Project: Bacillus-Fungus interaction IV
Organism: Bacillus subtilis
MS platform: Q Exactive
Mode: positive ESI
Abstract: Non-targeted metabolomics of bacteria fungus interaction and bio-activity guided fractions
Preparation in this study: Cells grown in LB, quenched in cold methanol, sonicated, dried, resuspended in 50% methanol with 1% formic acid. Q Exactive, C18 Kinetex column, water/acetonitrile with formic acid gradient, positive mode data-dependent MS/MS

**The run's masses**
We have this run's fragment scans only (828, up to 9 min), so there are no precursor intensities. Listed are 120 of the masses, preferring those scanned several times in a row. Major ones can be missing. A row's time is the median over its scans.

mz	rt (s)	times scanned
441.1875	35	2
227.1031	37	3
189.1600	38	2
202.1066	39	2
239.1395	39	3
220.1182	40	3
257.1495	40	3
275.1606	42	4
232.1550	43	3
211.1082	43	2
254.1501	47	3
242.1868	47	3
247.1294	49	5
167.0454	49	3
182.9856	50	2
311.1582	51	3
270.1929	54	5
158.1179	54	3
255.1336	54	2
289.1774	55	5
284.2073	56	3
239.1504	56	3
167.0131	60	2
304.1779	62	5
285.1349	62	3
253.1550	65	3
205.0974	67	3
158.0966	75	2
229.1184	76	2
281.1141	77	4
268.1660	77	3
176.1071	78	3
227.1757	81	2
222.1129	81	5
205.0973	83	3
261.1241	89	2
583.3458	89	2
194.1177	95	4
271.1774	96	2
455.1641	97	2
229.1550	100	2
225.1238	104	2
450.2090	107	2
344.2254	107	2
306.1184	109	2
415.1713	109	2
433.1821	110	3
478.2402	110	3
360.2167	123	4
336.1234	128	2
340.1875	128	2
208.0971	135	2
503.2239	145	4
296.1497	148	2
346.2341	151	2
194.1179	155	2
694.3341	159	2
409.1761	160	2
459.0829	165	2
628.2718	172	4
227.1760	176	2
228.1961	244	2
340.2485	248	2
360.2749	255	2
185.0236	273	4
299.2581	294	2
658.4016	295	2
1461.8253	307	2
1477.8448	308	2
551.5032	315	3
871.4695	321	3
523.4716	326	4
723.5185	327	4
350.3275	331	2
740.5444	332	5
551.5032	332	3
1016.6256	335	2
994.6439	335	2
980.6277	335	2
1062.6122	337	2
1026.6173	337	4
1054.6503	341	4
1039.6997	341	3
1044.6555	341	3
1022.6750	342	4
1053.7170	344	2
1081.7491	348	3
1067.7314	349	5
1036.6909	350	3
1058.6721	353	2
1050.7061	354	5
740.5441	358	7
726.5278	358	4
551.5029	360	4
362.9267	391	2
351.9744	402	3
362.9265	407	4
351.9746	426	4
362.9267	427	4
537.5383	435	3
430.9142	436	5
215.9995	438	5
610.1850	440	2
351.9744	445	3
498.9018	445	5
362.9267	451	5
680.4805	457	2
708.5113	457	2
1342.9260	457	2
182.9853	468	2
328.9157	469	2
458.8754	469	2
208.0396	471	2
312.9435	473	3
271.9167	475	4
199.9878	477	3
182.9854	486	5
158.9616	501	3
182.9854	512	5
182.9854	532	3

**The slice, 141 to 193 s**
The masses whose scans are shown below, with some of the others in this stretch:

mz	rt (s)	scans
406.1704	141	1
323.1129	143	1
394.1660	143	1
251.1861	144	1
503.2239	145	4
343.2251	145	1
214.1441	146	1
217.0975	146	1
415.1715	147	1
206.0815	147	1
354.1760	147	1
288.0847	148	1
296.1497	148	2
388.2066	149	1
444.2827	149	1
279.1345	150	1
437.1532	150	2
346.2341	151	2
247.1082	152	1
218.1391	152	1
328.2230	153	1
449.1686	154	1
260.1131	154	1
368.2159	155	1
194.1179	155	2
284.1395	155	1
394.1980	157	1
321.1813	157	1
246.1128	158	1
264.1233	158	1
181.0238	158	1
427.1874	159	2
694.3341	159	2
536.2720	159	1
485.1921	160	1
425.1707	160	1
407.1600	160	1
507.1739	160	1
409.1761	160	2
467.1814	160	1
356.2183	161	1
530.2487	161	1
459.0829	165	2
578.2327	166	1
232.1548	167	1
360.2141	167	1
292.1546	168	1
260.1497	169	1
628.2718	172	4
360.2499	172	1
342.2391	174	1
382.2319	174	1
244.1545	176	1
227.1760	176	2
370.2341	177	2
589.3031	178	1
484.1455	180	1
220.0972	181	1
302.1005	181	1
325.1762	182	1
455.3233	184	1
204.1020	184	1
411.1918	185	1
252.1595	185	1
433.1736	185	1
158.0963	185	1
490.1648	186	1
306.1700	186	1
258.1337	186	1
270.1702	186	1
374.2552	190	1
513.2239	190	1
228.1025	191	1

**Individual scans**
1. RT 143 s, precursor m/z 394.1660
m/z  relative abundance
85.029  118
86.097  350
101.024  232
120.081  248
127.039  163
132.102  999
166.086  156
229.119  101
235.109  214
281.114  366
By mass alone: 132.102 C6H14NO2+, 127.039 C6H7O3+, 120.081 C8H10N+, 101.024 C4H5O3+, 86.097 C5H12N+, 85.029 C4H5O2+. Possible markers: 120.081 (phenylalanine immonium), 86.097 (leucine or isoleucine immonium).

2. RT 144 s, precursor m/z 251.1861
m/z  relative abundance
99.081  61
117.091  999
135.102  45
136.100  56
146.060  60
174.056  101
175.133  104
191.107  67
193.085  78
Likely formula C12H26O5 ([M+H]+, ion C12H27O5+). Class: Organooxygen compounds.
Chance of each structure for C12H26O5 [M+H]+: CC(O)COCC(C)OC(C)COCC(C)O, p=29% | Tetrapropylene glycol, CC(O)COC(C)COC(C)COC(C)CO, p=18% | CC(O)COC(C)COCC(C)OCC(C)O, p=17% | 1-[2-[2-(2-hydroxypropoxy)propoxy]propoxy]propan-2-ol, CC(O)COCC(C)OCC(C)OCC(C)O, p=9% | 3-[3-[3-(3-hydroxypropoxy)propoxy]propoxy]propan-1-ol, OCCCOCCCOCCCOCCCO, p=9% | something else, p=18%
Annotated peaks: 99.081: C6H11O+ | 117.091: C6H13O2+ | 135.102: C6H15O3+ | 175.133: C9H19O3+

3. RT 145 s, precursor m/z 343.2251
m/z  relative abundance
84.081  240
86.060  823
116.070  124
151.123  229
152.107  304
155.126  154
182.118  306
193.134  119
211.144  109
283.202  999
Likely formula C17H30N2O5 ([M+H]+, ion C17H31N2O5+).
Annotated peaks: 84.081: C5H10N+ | 86.060: C4H8NO+ | 116.070: C5H10NO2+ | 151.123: C9H15N2+ | 152.107: C9H14NO+ | 182.118: C10H16NO2+ | 193.134: C11H17N2O+ | 211.144: C11H19N2O2+ | 283.202: C15H27N2O3+

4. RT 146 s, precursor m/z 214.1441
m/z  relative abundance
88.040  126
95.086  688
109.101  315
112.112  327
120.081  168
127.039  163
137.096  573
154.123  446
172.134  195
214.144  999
Ion formula C11H20NO3+; adduct and structure open. Class: Carboxylic acids and derivatives.
Annotated peaks: 88.040: C3H6NO2+ | 95.086: C7H11+ | 109.101: C8H13+ | 112.112: C7H14N+ | 120.081: C8H10N+ | 127.039: C6H7O3+ | 137.096: C9H13O+ | 154.123: C9H16NO+ | 172.134: C9H18NO2+ | 214.144: precursor

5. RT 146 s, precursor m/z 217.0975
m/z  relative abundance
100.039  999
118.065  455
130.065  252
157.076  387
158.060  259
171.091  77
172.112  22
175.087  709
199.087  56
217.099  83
[M+H]+ of C12H12N2O2, probably N-Acetyl-beta-oxotryptamine, CC(=O)NCC(=O)c1c[nH]c2ccccc12. Class: Indoles and derivatives.
Chance of each structure for C12H12N2O2 [M+H]+: N-Acetyl-beta-oxotryptamine, CC(=O)NCC(=O)c1c[nH]c2ccccc12, p=71% | N-[(1S)-1-(1H-indol-3-yl)-2-oxoethyl]acetamide, CC(=O)NC(C=O)c1c[nH]c2ccccc12, p=4% | something else, p=25%
Annotated peaks: 100.039: C4H6NO2+ (*C(=O)CNC(C)=O) | 118.065: C8H8N+ (*c1c[nH]c2ccccc12) | 130.065: C9H8N+ indolylmethyl (quinolinium) | 157.076: C10H9N2+ | 158.060: C10H8NO+ (*CC(=O)c1c[nH]c2ccccc12) | 171.091: C11H11N2+ | 175.087: C10H11N2O+ | 199.087: C12H11N2O+ | 217.099: precursor

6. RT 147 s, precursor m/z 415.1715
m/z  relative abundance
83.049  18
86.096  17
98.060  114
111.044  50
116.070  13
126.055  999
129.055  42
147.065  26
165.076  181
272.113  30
Candidate ion formulas, none certain: C18H27N2O9+ 0.80. Assuming C18H27N2O9+: assigned ions: 165.076 C6H13O5+, 129.055 C6H9O3+, 126.055 C6H8NO2+, 111.044 C6H7O2+, 98.060 C5H8NO+.

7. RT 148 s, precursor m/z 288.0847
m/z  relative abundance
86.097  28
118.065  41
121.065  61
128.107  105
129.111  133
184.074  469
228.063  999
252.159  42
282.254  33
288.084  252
Candidate ion formulas, none certain: C8H19NO8P+ 0.75; C13H15NNaO5+ 0.12. Assuming C8H19NO8P+: peaks explained: 228.063 C6H15NO6P+, 184.074 C5H15NO4P+, 128.107 C7H14NO+, 121.065 C8H9O+, 118.065 C8H8N+. Mass differences fit C2H4O2 to 228.063.

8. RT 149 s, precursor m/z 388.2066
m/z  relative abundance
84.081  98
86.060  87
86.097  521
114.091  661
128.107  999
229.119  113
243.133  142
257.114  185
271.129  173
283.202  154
Likely formula C17H29N3O7 ([M+H]+, ion C17H30N3O7+).
Annotated peaks: 84.081: C5H10N+ | 86.060: C4H8NO+ | 86.097: C5H12N+ | 114.091: C6H12NO+ | 128.107: C7H14NO+ | 229.119: C10H17N2O4+ | 243.133: C11H19N2O4+ | 257.114: C11H17N2O5+ | 271.129: C12H19N2O5+ | 283.202: C15H27N2O3+

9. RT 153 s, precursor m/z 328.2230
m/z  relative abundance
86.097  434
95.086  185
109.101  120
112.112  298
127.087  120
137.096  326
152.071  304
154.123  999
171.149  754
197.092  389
Likely formula C16H29N3O4 ([M+H]+, ion C16H30N3O4+). This scan alone may not settle the call.
Chance of each structure for C16H29N3O4 [M+H]+: Ile-Val-Pro, CCC(C)C(N)C(=O)NC(C(=O)N1CCCC1C(=O)O)C(C)C, p=12% | Leu-Val-Pro, CC(C)CC(N)C(=O)NC(C(=O)N1CCCC1C(=O)O)C(C)C, p=6% | Val-Leu-Pro, CC(C)CC(NC(=O)C(N)C(C)C)C(=O)N1CCCC1C(=O)O, p=3% | Val-Ile-Pro, CCC(C)C(NC(=O)C(N)C(C)C)C(=O)N1CCCC1C(=O)O, p=3% | something else, p=76%
Annotated peaks: 86.097: C5H12N+ | 95.086: C7H11+ | 109.101: C8H13+ | 112.112: C7H14N+ | 127.087: C6H11N2O+ | 137.096: C9H13O+ | 152.071: C8H10NO2+ | 154.123: C9H16NO+ | 171.149: C9H19N2O+ | 197.092: C9H13N2O3+

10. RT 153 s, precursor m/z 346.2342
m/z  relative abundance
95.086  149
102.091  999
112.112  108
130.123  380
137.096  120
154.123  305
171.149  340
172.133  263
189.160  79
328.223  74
Likely formula C16H31N3O5 ([M+H]+, ion C16H32N3O5+). Class: Carboxylic acids and derivatives.
Annotated peaks: 95.086: C7H11+ | 102.091: C5H12NO+ | 112.112: C7H14N+ | 130.123: C7H16NO+ | 137.096: C9H13O+ | 154.123: C9H16NO+ | 171.149: C9H19N2O+ | 172.133: C9H18NO2+ | 189.160: C9H21N2O2+ | 328.223: C16H30N3O4+

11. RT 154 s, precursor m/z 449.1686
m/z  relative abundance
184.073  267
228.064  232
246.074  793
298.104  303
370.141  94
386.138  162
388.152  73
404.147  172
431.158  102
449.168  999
Candidate ion formulas, none certain: C23H26N2NaO6+ 0.56. The first would be C23H26N2O6 as [M+Na]+. Assuming C23H26N2NaO6+: assigned product ions: 431.158 C23H24N2NaO5+, 404.147 C22H23NNaO5+, 388.152 C22H23NNaO4+, 386.138 C22H21NNaO4+, 370.141 C22H21NNaO3+, 298.104 C15H17NNaO4+, 246.074 C11H13NNaO4+, 228.064 C11H11NNaO3+. Mass differences fit H2O to 431.158, CH3NO to 404.147.

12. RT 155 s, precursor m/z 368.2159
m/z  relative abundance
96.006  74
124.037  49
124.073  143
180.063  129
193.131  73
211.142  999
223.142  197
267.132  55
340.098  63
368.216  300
Comes out with scan 10, and together they fit one molecule, C16H31N3O5, as [M+H]+ there and [M+Na]+ here. That would make the ion C16H31N3NaO5+.
Annotated peaks: 96.006: C2H3NNaO2+ | 124.037: C4H7NNaO2+ | 124.073: C5H11NNaO+ | 180.063: C7H11NNaO3+ | 193.131: C9H18N2NaO+ | 211.142: C9H20N2NaO2+ | 223.142: C10H20N2NaO2+ | 267.132: C11H20N2NaO4+ | 368.216: precursor

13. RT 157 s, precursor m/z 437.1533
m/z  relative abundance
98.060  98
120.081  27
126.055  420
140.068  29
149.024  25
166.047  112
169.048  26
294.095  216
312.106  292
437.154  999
Candidate ion formulas, none certain: C18H26N2NaO9+ 0.44. By mass alone: 126.055 C6H8NO2+, 120.081 C8H10N+, 98.060 C5H8NO+.

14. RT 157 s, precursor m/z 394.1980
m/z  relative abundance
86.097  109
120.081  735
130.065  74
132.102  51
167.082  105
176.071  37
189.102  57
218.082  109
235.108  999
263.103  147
Likely formula C19H27N3O6 ([M+H]+, ion C19H28N3O6+). Class: Polypeptides.
Annotated peaks: 86.097: C5H12N+ | 120.081: C8H10N+ | 130.065: C9H8N+ | 132.102: C6H14NO2+ | 167.082: C8H11N2O2+ | 189.102: C11H13N2O+ | 218.082: C12H12NO3+ | 235.108: C12H15N2O3+ | 263.103: C13H15N2O4+

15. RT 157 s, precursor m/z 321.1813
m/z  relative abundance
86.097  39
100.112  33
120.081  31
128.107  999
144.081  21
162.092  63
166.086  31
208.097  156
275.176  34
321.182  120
Likely formula C17H24N2O4 ([M+H]+, ion C17H25N2O4+). Class: Carboxylic acids and derivatives.
Chance of each structure for C17H24N2O4 [M+H]+: CC(=O)NC(CC(C)C)C(=O)NC(Cc1ccccc1)C(=O)O, p=14% | something else, p=86%
Annotated peaks: 128.107: C7H14NO+ | 162.092: C10H12NO+ | 208.097: C11H14NO3+ | 321.182: precursor

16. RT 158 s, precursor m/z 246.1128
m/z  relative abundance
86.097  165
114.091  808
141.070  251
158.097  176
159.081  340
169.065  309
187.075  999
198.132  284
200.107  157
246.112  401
Ion formula C14H16NO3+; adduct and structure open.
Annotated peaks: 114.091: C6H12NO+ | 141.070: C11H9+ | 158.097: C11H12N+ | 159.081: C11H11O+ | 169.065: C12H9O+ | 187.075: C12H11O2+ | 200.107: C13H14NO+ | 246.112: precursor

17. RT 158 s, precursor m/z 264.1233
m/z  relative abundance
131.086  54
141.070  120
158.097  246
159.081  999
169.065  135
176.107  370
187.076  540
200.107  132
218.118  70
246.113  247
Likely formula C14H17NO4 ([M+H]+, ion C14H18NO4+). Class: Carboxylic acids and derivatives.
Annotated peaks: 131.086: C10H11+ | 141.070: C11H9+ | 158.097: C11H12N+ | 159.081: C11H11O+ | 169.065: C12H9O+ | 176.107: C11H14NO+ | 187.076: C12H11O2+ | 200.107: C13H14NO+ | 218.118: C13H16NO2+ | 246.113: C14H16NO3+

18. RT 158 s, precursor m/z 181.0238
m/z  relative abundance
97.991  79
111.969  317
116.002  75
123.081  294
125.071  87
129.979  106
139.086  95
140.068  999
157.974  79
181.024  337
Not annotated.

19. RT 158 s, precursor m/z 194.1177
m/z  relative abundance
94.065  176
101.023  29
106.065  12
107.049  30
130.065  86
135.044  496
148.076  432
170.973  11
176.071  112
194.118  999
Likely formula C11H15NO2 ([M+H]+, ion C11H16NO2+).
Chance of each structure for C11H15NO2 [M+H]+: Ethyl 2-(ethylamino)benzoate, CCNc1ccccc1C(=O)OCC, p=35% | something else, p=65%
Annotated peaks: 94.065: C6H8N+ | 107.049: C7H7O+ | 130.065: C9H8N+ | 135.044: C8H7O2+ | 148.076: C9H10NO+ | 194.118: precursor

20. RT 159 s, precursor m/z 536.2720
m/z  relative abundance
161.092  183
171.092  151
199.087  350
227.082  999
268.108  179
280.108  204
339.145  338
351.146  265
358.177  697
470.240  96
Candidate ion formulas, none certain: C25H38N5O8+ 0.09. By mass alone: 171.092 C11H11N2+, 161.092 C6H13N2O3+.

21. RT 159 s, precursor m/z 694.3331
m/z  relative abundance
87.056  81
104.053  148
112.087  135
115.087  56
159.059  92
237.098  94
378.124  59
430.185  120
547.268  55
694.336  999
Likely formula C30H47N9O8S ([M+H]+, ion C30H48N9O8S+).
Chance of each structure for C30H47N9O8S [M+H]+: CSCCC(NC=O)C(=O)NC(CC(N)=O)C(=O)NC(CCCNC(=N)N)C(=O)NC(C(=O)NC(Cc1ccccc1)C(=O)O)C(C)C (in silico), p=20% | something else, p=80%
Annotated peaks: 87.056: C3H7N2O+ | 104.053: C4H10NS+ | 112.087: C5H10N3+ | 115.087: C5H11N2O+ | 159.059: C6H11N2OS+ | 237.098: C10H13N4O3+ | 694.336: precursor

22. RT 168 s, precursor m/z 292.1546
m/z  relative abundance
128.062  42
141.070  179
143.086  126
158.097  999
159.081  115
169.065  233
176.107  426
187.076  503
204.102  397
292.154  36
Likely formula C16H21NO4 ([M+H]+, ion C16H22NO4+).
Annotated peaks: 141.070: C11H9+ | 143.086: C11H11+ | 158.097: C11H12N+ | 159.081: C11H11O+ | 176.107: C11H14NO+ | 187.076: C12H11O2+ | 204.102: C12H14NO2+ | 292.154: precursor

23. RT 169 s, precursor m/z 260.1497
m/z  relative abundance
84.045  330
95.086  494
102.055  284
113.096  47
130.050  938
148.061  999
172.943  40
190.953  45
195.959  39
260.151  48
Likely formula C12H21NO5 ([M+H]+, ion C12H22NO5+). Class: Carboxylic acids and derivatives.
Chance of each structure for C12H21NO5 [M+H]+: CC(C)CCCC(=O)NC(CCC(=O)O)C(=O)O (in silico), p=13% | Glu-C7:0, CCCCCCC(=O)NC(CCC(=O)O)C(=O)O (in silico), p=4% | CCC(C)CCC(=O)NC(CCC(=O)O)C(=O)O (in silico), p=3% | something else, p=80%
Annotated peaks: 84.045: C4H6NO+ | 95.086: C7H11+ | 102.055: C4H8NO2+ | 113.096: C7H13O+ | 130.050: C5H8NO3+ | 148.061: C5H10NO4+ | 260.151: precursor

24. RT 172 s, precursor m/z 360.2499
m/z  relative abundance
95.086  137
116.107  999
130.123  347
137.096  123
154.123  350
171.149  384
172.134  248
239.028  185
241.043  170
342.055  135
Likely formula C17H33N3O5 ([M+H]+, ion C17H34N3O5+). Class: Carboxylic acids and derivatives.
Annotated peaks: 95.086: C7H11+ | 116.107: C6H14NO+ | 130.123: C7H16NO+ | 137.096: C9H13O+ | 154.123: C9H16NO+ | 171.149: C9H19N2O+ | 172.134: C9H18NO2+

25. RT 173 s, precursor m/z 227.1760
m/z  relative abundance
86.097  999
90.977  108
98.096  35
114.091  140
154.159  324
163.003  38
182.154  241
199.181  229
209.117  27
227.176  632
[M+H]+ of C12H22N2O2; a weak lead is Cyclo(L-leucyl-leucyl), CC(C)CC1NC(=O)C(CC(C)C)NC1=O or something close to it. Class: Carboxylic acids and derivatives.
Annotated peaks: 86.097: C5H12N+ | 114.091: C6H12NO+ | 154.159: C10H20N+ | 182.154: C11H20NO+ | 199.181: C11H23N2O+ | 227.176: precursor

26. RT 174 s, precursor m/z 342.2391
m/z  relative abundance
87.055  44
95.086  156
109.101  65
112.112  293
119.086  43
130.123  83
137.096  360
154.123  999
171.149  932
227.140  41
Elutes with scan 24, and together they fit one molecule, C17H33N3O5, as [M+H]+ there and [M+H-H2O]+ here. That would make the ion C17H32N3O4+.
Annotated peaks: 87.055: C3H7N2O+ | 95.086: C7H11+ | 109.101: C8H13+ | 112.112: C7H14N+ | 119.086: C9H11+ | 130.123: C7H16NO+ | 137.096: C9H13O+ | 154.123: C9H16NO+ | 171.149: C9H19N2O+ | 227.140: C11H19N2O3+

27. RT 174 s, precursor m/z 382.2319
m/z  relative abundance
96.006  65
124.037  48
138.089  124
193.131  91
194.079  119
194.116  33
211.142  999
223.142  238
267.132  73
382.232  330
Elutes with scan 24, and the two masses fit one molecule, C17H33N3O5, as [M+H]+ there and [M+Na]+ here. That would make the ion C17H33N3NaO5+.
Annotated peaks: 96.006: C2H3NNaO2+ | 124.037: C4H7NNaO2+ | 138.089: C6H13NNaO+ | 193.131: C9H18N2NaO+ | 194.079: C8H13NNaO3+ | 211.142: C9H20N2NaO2+ | 223.142: C10H20N2NaO2+ | 267.132: C11H20N2NaO4+ | 382.232: precursor

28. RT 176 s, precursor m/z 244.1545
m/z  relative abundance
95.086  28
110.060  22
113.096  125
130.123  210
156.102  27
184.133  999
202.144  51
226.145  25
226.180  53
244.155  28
Ion formula C12H22NO4+; adduct and structure open.
Annotated peaks: 113.096: C7H13O+ | 130.123: C7H16NO+ | 184.133: C10H18NO2+ | 202.144: C10H20NO3+ | 244.155: precursor

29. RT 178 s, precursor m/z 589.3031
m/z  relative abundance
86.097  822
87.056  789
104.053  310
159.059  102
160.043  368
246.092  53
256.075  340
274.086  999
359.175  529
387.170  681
By mass alone: 87.056 C3H7N2O+, 86.097 C5H12N+. Possible markers: 86.097 (leucine or isoleucine immonium).

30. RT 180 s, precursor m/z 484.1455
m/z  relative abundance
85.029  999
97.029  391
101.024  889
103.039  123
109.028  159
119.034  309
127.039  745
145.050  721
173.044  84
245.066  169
Likely formula C21H22O12 ([M+NH4]+, ion C21H26NO12+).
Annotated peaks: 85.029: C4H5O2+ | 97.029: C5H5O2+ | 101.024: C4H5O3+ | 103.039: C4H7O3+ | 109.028: C6H5O2+ | 119.034: C4H7O4+ | 127.039: C6H7O3+ | 145.050: C6H9O4+ | 173.044: C7H9O5+ | 245.066: C10H13O7+

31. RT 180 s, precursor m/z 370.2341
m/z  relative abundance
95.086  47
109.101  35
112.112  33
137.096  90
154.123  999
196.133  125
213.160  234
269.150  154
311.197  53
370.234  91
Ion formula probably C18H32N3O5+.
Annotated peaks: 95.086: C7H11+ | 137.096: C9H13O+ | 154.123: C9H16NO+ | 196.133: C11H18NO2+ | 213.160: C11H21N2O2+ | 269.150: C13H21N2O4+ | 311.197: C16H27N2O4+ | 370.234: precursor

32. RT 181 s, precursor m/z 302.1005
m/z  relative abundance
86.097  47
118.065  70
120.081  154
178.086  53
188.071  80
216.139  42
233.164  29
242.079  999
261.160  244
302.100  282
Likely formula C14H17NO5 ([M+Na]+, ion C14H17NNaO5+).
Chance of each structure for C14H17NO5 [M+Na]+: methyl (2R,3S)-2-acetamido-3-acetyloxy-3-phenylpropanoate, COC(=O)C(NC(C)=O)C(OC(C)=O)c1ccccc1, p=41% | methyl (2R,3S)-3-acetamido-2-acetyloxy-3-phenylpropanoate, COC(=O)C(OC(C)=O)C(NC(C)=O)c1ccccc1, p=6% | dimethyl (2R,3S)-2-acetamido-3-phenylbutanedioate, COC(=O)C(NC(C)=O)C(C(=O)OC)c1ccccc1, p=3% | methyl 3-(2-acetamidophenyl)-3-acetyloxypropanoate, COC(=O)CC(OC(C)=O)c1ccccc1NC(C)=O, p=3% | something else, p=47%
Annotated peaks: 86.097: C5H12N+ | 118.065: C8H8N+ | 120.081: C8H10N+ | 178.086: C10H12NO2+ | 188.071: C11H10NO2+ | 242.079: C12H13NNaO3+ | 302.100: precursor

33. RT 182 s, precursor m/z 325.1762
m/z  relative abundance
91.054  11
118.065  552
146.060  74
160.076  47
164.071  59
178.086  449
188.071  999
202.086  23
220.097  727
Ion formula probably C16H25N2O5+.
Chance of each structure for C16H21NO5 [M+NH4]+: CCCC(=O)OC(c1ccccc1)C(NC(C)=O)C(=O)OC (in silico), p=10% | something else, p=90%
Annotated peaks: 118.065: C8H8N+ | 146.060: C9H8NO+ | 160.076: C10H10NO+ | 164.071: C9H10NO2+ | 178.086: C10H12NO2+ | 220.097: C12H14NO3+

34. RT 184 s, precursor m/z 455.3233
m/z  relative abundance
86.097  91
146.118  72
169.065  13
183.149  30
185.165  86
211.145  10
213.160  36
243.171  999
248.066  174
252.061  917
Likely formula C23H42N4O5 ([M+H]+, ion C23H43N4O5+).

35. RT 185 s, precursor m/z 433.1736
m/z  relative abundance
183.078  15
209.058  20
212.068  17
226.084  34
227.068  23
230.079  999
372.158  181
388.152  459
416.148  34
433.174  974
Likely formula C23H26N2O5 ([M+Na]+, ion C23H26N2NaO5+). Class: Carboxylic acids and derivatives.
Chance of each structure for C23H26N2O5 [M+Na]+: Quinaprilat, CC(NC(CCc1ccccc1)C(=O)O)C(=O)N1Cc2ccccc2CC1C(=O)O, p=14% | something else, p=86%
Annotated peaks: 230.079: C11H13NNaO3+ | 372.158: C22H23NNaO3+ | 388.152: C22H23NNaO4+ | 433.174: precursor

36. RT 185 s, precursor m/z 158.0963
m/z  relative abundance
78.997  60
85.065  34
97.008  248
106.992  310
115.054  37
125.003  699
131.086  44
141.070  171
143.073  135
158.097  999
Ion formula C11H12N+; adduct and structure open. May be an in-source fragment.

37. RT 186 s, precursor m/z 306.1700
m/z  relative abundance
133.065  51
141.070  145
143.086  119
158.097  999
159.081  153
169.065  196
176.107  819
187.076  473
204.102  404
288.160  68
Likely formula C17H23NO4 ([M+H]+, ion C17H24NO4+).
Annotated peaks: 133.065: C9H9O+ | 141.070: C11H9+ | 143.086: C11H11+ | 158.097: C11H12N+ | 159.081: C11H11O+ | 176.107: C11H14NO+ | 187.076: C12H11O2+ | 204.102: C12H14NO2+ | 288.160: C17H22NO3+

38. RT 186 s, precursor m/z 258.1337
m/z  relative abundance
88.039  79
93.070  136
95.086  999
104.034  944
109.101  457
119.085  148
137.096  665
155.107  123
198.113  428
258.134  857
Likely formula C12H19NO5 ([M+H]+, ion C12H20NO5+). Class: Carboxylic acids and derivatives.
Annotated peaks: 88.039: C3H6NO2+ | 93.070: C7H9+ | 95.086: C7H11+ | 104.034: C3H6NO3+ | 109.101: C8H13+ | 119.085: C9H11+ | 137.096: C9H13O+ | 155.107: C9H15O2+ | 198.113: C10H16NO3+ | 258.134: precursor

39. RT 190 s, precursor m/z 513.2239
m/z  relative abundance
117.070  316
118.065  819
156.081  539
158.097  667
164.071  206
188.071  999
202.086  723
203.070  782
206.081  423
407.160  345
Ion formula probably C27H33N2O8+.
Annotated peaks: 117.070: C9H9+ | 118.065: C8H8N+ | 156.081: C11H10N+ | 158.097: C11H12N+ | 164.071: C9H10NO2+ | 188.071: C11H10NO2+ | 202.086: C12H12NO2+ | 203.070: C12H11O3+ | 206.081: C11H12NO3+ | 407.160: C23H23N2O5+

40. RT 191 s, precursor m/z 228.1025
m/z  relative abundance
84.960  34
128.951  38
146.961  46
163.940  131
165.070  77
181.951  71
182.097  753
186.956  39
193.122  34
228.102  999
Likely formula C14H13NO2 ([M+H]+, ion C14H14NO2+). Class: Benzene and substituted derivatives.
Annotated peaks: 165.070: C13H9+ | 182.097: C13H12N+ | 228.102: precursor

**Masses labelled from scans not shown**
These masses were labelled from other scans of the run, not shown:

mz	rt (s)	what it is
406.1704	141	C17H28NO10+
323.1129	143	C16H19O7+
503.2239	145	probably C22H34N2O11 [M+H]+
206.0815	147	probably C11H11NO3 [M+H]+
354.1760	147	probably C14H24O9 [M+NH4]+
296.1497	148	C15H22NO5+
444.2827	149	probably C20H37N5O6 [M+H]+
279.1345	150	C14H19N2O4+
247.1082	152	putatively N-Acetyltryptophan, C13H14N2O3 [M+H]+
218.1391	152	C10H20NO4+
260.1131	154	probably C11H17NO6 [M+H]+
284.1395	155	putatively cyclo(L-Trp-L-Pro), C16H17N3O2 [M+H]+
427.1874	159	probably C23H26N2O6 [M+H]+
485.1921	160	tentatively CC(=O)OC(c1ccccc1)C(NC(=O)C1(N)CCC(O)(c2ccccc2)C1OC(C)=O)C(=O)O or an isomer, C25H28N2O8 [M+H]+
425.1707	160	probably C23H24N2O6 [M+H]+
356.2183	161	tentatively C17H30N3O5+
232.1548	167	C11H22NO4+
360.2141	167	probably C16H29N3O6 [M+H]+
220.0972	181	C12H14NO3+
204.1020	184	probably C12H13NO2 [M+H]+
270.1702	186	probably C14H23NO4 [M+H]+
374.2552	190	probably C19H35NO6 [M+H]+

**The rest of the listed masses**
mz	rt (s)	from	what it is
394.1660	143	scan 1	not assigned
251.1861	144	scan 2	probably C12H26O5 [M+H]+
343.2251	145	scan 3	probably C17H30N2O5 [M+H]+
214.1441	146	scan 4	C11H20NO3+
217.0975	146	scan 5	likely N-Acetyl-beta-oxotryptamine, C12H12N2O2 [M+H]+
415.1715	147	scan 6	not assigned
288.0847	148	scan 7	not assigned
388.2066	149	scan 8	probably C17H29N3O7 [M+H]+
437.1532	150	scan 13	not assigned
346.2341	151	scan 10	probably C16H31N3O5 [M+H]+
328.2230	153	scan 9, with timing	probably [M+H-H2O]+ of the molecule that gives 346.2341 (C16H31N3O5)
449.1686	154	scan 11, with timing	probably [M+Na]+ of the molecule that gives 427.1874 (C23H26N2O6)
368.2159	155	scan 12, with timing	probably [M+Na]+ of the molecule that gives 346.2341 (C16H31N3O5)
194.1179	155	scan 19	probably C11H15NO2 [M+H]+
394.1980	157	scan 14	probably C19H27N3O6 [M+H]+
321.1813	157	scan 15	probably C17H24N2O4 [M+H]+
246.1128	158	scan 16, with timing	probably [M+H-H2O]+ of the molecule that gives 264.1233 (C14H17NO4)
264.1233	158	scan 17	probably C14H17NO4 [M+H]+
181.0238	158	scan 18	not assigned
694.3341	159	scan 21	probably C30H47N9O8S [M+H]+
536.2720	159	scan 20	not assigned
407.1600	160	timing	probably [M+H-H2O]+ of the molecule that gives 425.1707 (C23H24N2O6)
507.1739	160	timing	probably [M+Na]+ of the molecule that gives 485.1921 (C25H28N2O8)
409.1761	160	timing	probably [M+H-H2O]+ of the molecule that gives 427.1874 (C23H26N2O6)
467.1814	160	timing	probably [M+H-H2O]+ of the molecule that gives 485.1921 (C25H28N2O8)
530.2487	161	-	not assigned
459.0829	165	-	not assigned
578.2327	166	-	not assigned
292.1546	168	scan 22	probably C16H21NO4 [M+H]+
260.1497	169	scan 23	probably C12H21NO5 [M+H]+
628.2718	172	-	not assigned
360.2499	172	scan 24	probably C17H33N3O5 [M+H]+
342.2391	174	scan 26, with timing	probably [M+H-H2O]+ of the molecule that gives 360.2499 (C17H33N3O5)
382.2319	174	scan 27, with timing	probably [M+Na]+ of the molecule that gives 360.2499 (C17H33N3O5)
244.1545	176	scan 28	C12H22NO4+
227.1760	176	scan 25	tentatively Cyclo(L-leucyl-leucyl) or an isomer, C12H22N2O2 [M+H]+
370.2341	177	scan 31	tentatively C18H32N3O5+
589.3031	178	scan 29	not assigned
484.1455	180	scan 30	probably C21H22O12 [M+NH4]+
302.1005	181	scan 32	probably C14H17NO5 [M+Na]+
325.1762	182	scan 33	tentatively C16H25N2O5+
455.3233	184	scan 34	probably C23H42N4O5 [M+H]+
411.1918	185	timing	probably [M+H]+ of the molecule that gives 433.1736 (C23H26N2O5)
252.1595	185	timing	probably [M+H-H2O]+ of the molecule that gives 270.1702 (C14H23NO4)
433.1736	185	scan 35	probably C23H26N2O5 [M+Na]+
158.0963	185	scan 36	probably C11H12N+
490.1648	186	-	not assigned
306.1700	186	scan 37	probably C17H23NO4 [M+H]+
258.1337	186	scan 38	probably C12H19NO5 [M+H]+
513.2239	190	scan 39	tentatively C27H33N2O8+
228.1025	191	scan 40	probably C14H13NO2 [M+H]+

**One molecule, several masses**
- At 151 s, 3 masses probably come from one molecule, C16H31N3O5: 346.2341 [M+H]+, 368.2159 [M+Na]+ and 328.2230 [M+H-H2O]+.
- At 158 s, 2 masses probably come from one molecule, C14H17NO4: 264.1233 [M+H]+ and 246.1128 [M+H-H2O]+.
- At 159 s, 3 masses probably come from one molecule, C23H26N2O6: 427.1874 [M+H]+, 449.1686 [M+Na]+ and 409.1761 [M+H-H2O]+.
- At 160 s, 3 masses probably come from one molecule, tentatively CC(=O)OC(c1ccccc1)C(NC(=O)C1(N)CCC(O)(c2ccccc2)C1OC(C)=O)C(=O)O or an isomer (C25H28N2O8): 485.1921 [M+H]+, 507.1739 [M+Na]+ and 467.1814 [M+H-H2O]+.
- At 160 s, 2 masses probably come from one molecule, C23H24N2O6: 425.1707 [M+H]+ and 407.1600 [M+H-H2O]+.
- At 172 s, 3 masses probably come from one molecule, C17H33N3O5: 360.2499 [M+H]+, 382.2319 [M+Na]+ and 342.2391 [M+H-H2O]+.
- At 185 s, 2 masses probably come from one molecule, C23H26N2O5: 433.1736 [M+Na]+ and 411.1918 [M+H]+.
- At 186 s, 2 masses probably come from one molecule, C14H23NO4: 270.1702 [M+H]+ and 252.1595 [M+H-H2O]+.